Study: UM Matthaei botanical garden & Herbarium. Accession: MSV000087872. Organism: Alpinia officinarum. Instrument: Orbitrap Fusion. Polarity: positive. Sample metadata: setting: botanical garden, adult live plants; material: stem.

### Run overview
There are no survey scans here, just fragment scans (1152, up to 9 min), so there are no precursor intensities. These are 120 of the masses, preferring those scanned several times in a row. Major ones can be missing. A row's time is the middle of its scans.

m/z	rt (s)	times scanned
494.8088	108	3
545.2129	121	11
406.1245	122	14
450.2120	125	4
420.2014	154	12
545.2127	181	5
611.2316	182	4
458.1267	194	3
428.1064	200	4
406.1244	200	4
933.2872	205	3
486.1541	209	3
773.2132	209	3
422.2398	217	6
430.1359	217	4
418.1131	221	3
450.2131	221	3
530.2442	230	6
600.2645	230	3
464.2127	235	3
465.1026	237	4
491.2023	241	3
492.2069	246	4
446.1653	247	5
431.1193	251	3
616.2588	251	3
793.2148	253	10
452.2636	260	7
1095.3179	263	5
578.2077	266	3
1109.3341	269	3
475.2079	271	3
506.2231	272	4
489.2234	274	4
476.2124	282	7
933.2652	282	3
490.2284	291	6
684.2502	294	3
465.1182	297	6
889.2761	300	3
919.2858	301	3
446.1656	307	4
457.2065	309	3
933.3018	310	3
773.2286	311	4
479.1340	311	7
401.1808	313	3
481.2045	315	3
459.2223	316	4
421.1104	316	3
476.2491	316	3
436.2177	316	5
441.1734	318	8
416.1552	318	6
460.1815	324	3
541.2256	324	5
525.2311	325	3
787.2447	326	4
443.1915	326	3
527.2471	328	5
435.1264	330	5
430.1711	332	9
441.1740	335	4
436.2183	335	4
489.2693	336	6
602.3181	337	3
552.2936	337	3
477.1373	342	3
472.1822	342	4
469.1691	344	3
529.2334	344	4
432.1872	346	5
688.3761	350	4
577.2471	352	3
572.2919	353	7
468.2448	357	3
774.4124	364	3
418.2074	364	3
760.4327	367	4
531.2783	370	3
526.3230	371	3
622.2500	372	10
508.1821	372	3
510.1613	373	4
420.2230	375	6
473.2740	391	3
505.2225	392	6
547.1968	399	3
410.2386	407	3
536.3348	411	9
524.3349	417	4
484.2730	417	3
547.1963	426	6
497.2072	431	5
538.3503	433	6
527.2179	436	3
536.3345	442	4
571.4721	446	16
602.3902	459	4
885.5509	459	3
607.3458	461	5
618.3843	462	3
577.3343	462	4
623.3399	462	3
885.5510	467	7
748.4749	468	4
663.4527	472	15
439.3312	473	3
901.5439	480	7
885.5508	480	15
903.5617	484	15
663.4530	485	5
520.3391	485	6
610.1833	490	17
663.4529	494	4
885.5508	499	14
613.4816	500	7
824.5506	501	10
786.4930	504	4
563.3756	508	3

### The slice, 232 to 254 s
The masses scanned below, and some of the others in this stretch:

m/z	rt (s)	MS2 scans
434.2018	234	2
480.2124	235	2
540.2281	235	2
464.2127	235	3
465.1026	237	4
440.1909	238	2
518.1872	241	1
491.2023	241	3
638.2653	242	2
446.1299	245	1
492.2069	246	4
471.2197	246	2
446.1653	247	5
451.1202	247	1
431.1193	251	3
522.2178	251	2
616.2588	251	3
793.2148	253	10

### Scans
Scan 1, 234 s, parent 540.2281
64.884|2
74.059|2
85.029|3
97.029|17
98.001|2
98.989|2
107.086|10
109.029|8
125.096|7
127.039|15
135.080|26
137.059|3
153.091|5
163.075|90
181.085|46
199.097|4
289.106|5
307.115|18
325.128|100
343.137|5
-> Ion C22H38NO14+, likely [M+NH4]+ of C22H34O14; structure open.
Fragment ions: 181.085: C10H13O3+; 163.075: C10H11O2+; 153.091: C9H13O2+; 135.080: C9H11O+; 127.039: C6H7O3+; 125.096: C8H13O+; 109.029: C6H5O2+; 107.086: C8H11+; 97.029: C5H5O2+

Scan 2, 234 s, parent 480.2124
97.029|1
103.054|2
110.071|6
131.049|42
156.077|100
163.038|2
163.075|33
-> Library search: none. Formula candidates: C26H30N3O6+, score 0.52. If right, neutral C26H29N3O6, [M+H]+. Under C26H30N3O6+: peaks explained: 163.075 C10H11O2+, 156.077 C6H10N3O2+, 131.049 C9H7O+, 110.071 C5H8N3+.

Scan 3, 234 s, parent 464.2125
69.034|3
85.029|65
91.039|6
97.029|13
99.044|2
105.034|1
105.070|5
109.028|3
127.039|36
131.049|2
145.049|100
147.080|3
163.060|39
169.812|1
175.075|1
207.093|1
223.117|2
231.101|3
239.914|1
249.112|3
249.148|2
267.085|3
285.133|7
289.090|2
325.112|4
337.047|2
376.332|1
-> Ion C20H34NO11+, likely [M+NH4]+ of C20H30O11; structure open. Class: Organooxygen compounds.
Fragment ions: 325.112: C12H21O10+; 285.133: C14H21O6+; 163.060: C6H11O5+; 145.049: C6H9O4+; 127.039: C6H7O3+; 105.070: C8H9+; 97.029: C5H5O2+; 91.039: C3H7O3+; 85.029: C4H5O2+
Structure candidates for C20H30O11 [M+NH4]+, most likely first: OCC1OC(OCC2OC(OCCc3ccccc3)C(O)C(O)C2O)C(O)C(O)C1O: 13%; Phenethyl sophoroside, OCC1OC(OC2C(OCCc3ccccc3)OC(CO)C(O)C2O)C(O)C(O)C1O: 7%; none of these: 80%

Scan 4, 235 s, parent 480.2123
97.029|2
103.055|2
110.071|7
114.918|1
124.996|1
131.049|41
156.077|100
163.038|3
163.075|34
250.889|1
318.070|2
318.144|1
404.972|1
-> Ion formula probably C26H30N3O6+. Another ion of the same compound would help confirm this.
Fragment ions: 163.075: C10H11O2+; 156.077: C6H10N3O2+; 131.049: C9H7O+; 110.071: C5H8N3+

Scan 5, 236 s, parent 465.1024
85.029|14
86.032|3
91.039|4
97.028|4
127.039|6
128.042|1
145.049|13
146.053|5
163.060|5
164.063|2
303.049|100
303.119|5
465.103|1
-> Putatively Hyperoside (C21H20O12, [M+H]+): O=c1c(OC2OC(CO)C(O)C(O)C2O)c(-c2ccc(O)c(O)c2)oc2cc(O)cc(O)c12 Ambiguous: Isoquercitroside (O=c1c(OC2OC(C(O)CO)C(O)C2O)c(-c2ccc(O)c(O)c2)oc2cc(O)cc(O)c12) fits too. Belongs to Phenylpropanoids and polyketides > Flavonoids.
Fragment ions: 465.103: precursor; 303.049: C15H11O7+; 145.049: C6H9O4+; 127.039: C6H7O3+; 97.028: C5H5O2+; 91.039: C3H7O3+; 85.029: C4H5O2+

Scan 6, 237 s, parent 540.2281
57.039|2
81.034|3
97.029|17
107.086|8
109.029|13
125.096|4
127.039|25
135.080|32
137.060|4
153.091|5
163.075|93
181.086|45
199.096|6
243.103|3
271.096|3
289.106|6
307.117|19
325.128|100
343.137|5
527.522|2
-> Ion C22H38NO14+, likely [M+NH4]+ of C22H34O14; structure open.
Fragment ions: 289.106: C16H17O5+; 199.096: C10H15O4+; 181.086: C10H13O3+; 163.075: C10H11O2+; 153.091: C9H13O2+; 135.080: C9H11O+; 127.039: C6H7O3+; 109.029: C6H5O2+; 107.086: C8H11+; 97.029: C5H5O2+

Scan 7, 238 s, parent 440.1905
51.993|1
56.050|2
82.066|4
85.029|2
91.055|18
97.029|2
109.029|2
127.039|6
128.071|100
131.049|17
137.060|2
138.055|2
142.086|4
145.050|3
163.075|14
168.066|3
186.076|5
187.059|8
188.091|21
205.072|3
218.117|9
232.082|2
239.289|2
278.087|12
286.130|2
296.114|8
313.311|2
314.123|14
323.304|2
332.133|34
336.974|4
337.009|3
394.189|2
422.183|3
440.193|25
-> The ion is C21H30NO9+.
Fragment ions: 440.193: precursor; 332.133: C14H22NO8+; 314.123: C14H20NO7+; 296.114: C14H18NO6+; 278.087: C10H16NO8+; 218.117: C13H16NO2+; 188.091: C8H14NO4+; 187.059: C8H11O5+; 186.076: C8H12NO4+; 163.075: C10H11O2+; 142.086: C7H12NO2+; 131.049: C9H7O+; 128.071: C6H10NO2+; 127.039: C6H7O3+; 91.055: C7H7+

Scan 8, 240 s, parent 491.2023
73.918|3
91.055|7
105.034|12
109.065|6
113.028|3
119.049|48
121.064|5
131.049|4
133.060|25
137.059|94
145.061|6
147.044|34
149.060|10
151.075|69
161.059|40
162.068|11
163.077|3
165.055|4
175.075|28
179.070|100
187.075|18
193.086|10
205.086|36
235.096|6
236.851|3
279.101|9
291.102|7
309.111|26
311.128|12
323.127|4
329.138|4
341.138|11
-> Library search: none. Formula candidates: C24H31N2O9+, score 0.36. Small ions: 145.061 C5H9N2O3+, 121.064 C8H9O+, 91.055 C7H7+.

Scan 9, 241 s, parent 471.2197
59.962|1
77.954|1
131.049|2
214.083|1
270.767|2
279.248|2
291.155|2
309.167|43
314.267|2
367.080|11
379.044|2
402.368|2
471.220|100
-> Ion formula probably C21H36NaO10+. Another ion of the same compound would help confirm this.
Fragment ions: 471.220: precursor; 309.167: C15H26NaO5+; 131.049: C9H7O+

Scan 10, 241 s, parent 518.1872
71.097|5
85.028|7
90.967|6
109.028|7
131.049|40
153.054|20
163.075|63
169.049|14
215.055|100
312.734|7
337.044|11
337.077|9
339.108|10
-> Ion formula probably C22H32NO13+. A better scan would help confirm this.
Fragment ions: 339.108: C16H19O8+; 337.077: C12H17O11+; 215.055: C9H11O6+; 169.049: C8H9O4+; 163.075: C10H11O2+; 153.054: C8H9O3+; 131.049: C9H7O+; 109.028: C6H5O2+; 85.028: C4H5O2+

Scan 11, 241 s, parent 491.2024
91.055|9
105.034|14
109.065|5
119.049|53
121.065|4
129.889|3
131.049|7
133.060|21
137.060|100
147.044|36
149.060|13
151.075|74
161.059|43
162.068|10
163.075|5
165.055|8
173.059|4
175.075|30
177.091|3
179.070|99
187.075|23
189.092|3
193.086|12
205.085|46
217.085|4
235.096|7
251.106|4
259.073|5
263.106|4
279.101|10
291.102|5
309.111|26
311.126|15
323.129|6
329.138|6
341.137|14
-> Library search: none. Formula candidates: C22H36O10P+, score 0.36. Small ions: 109.065 C7H9O+, 91.055 C7H7+.

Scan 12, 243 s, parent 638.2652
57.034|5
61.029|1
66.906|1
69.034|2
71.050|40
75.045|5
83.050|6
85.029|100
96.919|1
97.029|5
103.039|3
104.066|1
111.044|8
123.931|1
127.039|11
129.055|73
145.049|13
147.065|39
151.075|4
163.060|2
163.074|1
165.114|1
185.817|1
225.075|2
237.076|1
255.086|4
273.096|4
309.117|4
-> Ion C27H44NO16+, likely [M+NH4]+ of C27H40O16; structure open.
Fragment ions: 309.117: C12H21O9+; 151.075: C9H11O2+; 147.065: C6H11O4+; 145.049: C6H9O4+; 129.055: C6H9O3+; 127.039: C6H7O3+; 111.044: C6H7O2+; 97.029: C5H5O2+; 85.029: C4H5O2+; 83.050: C5H7O+; 75.045: C3H7O2+; 71.050: C4H7O+; 57.034: C3H5O+

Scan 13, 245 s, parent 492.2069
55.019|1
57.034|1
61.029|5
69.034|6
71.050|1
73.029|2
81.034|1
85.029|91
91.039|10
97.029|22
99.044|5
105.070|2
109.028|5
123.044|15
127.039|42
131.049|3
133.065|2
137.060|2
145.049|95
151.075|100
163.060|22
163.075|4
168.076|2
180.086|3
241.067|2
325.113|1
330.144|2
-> [M+NH4]+ of C21H30O12; probably C=CCc1ccc(OC2OC(COC3OC(CO)C(O)C(O)C3O)C(O)C(O)C2O)c(O)c1 or a near isomer. Class: Organooxygen compounds.
Fragment ions: 163.060: C6H11O5+; 151.075: C9H11O2+; 145.049: C6H9O4+; 127.039: C6H7O3+; 123.044: C7H7O2+; 109.028: C6H5O2+; 99.044: C5H7O2+; 97.029: C5H5O2+; 91.039: C3H7O3+; 85.029: C4H5O2+; 69.034: C4H5O+; 61.029: C2H5O2+

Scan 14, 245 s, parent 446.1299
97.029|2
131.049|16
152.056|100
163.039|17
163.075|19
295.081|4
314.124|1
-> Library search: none. No formula scored well.

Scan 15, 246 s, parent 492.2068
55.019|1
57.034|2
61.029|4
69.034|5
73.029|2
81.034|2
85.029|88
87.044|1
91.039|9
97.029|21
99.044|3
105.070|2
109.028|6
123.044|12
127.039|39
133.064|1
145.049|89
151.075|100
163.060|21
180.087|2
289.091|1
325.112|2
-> [M+NH4]+ of C21H30O12; probably C=CCc1ccc(OC2OC(COC3OC(CO)C(O)C(O)C3O)C(O)C(O)C2O)c(O)c1 or a near isomer. Class: Organooxygen compounds.
Fragment ions: 163.060: C6H11O5+; 151.075: C9H11O2+; 145.049: C6H9O4+; 127.039: C6H7O3+; 123.044: C7H7O2+; 109.028: C6H5O2+; 97.029: C5H5O2+; 91.039: C3H7O3+; 85.029: C4H5O2+; 69.034: C4H5O+; 61.029: C2H5O2+

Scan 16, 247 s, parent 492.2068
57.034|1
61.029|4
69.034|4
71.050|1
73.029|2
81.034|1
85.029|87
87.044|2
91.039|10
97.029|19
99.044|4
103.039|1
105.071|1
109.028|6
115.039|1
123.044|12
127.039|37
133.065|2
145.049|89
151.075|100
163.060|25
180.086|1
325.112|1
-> [M+NH4]+ of C21H30O12; probably C=CCc1ccc(OC2OC(COC3OC(CO)C(O)C(O)C3O)C(O)C(O)C2O)c(O)c1 or a near isomer. Class: Organooxygen compounds.
Fragment ions: 163.060: C6H11O5+; 151.075: C9H11O2+; 145.049: C6H9O4+; 127.039: C6H7O3+; 123.044: C7H7O2+; 109.028: C6H5O2+; 97.029: C5H5O2+; 91.039: C3H7O3+; 85.029: C4H5O2+; 69.034: C4H5O+

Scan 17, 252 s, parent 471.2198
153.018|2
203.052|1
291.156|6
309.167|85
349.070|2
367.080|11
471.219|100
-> [M+Na]+ of C21H36O10; a weak lead is Atractyloside A, CC(C)(OC1OC(CO)C(O)C(O)C1O)C1CCC(O)(CO)C2CC(=O)C(C)(O)C2C1 or something close to it.
Fragment ions: 471.219: precursor; 309.167: C15H26NaO5+; 291.156: C15H24NaO4+
Structure candidates for C21H36O10 [M+Na]+, most likely first: Atractyloside A, CC(C)(OC1OC(CO)C(O)C(O)C1O)C1CCC(O)(CO)C2CC(=O)C(C)(O)C2C1: 24%; OCC1OC(OC2CC3C(O)CC(O)CC3OC2C2CCC(O)CC2)C(O)C(O)C1O: 4%; none of these: 72%

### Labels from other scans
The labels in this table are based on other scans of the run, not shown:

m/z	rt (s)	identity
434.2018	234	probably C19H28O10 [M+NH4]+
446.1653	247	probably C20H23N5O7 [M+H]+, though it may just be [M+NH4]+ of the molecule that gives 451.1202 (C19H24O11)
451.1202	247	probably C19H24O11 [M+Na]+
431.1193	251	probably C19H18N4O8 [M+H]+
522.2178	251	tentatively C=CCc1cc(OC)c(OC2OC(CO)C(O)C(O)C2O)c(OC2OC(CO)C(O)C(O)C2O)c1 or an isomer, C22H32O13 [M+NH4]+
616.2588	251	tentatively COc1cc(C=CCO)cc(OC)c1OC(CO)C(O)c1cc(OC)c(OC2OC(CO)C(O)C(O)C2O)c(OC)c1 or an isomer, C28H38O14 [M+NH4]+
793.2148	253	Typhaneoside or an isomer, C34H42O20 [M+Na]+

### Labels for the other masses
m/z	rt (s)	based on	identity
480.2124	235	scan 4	tentatively C26H30N3O6+
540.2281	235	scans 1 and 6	probably C22H34O14 [M+NH4]+
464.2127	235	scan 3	probably C20H30O11 [M+NH4]+
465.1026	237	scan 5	putatively Hyperoside or an isomer, C21H20O12 [M+H]+
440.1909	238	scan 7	C21H30NO9+
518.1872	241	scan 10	tentatively C22H32NO13+
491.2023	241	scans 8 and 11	unknown
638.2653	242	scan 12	probably C27H40O16 [M+NH4]+
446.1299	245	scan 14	unknown
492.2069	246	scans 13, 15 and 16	likely C=CCc1ccc(OC2OC(COC3OC(CO)C(O)C(O)C3O)C(O)C(O)C2O)c(O)c1 or an isomer, C21H30O12 [M+NH4]+
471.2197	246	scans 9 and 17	tentatively Atractyloside A or an isomer, C21H36O10 [M+Na]+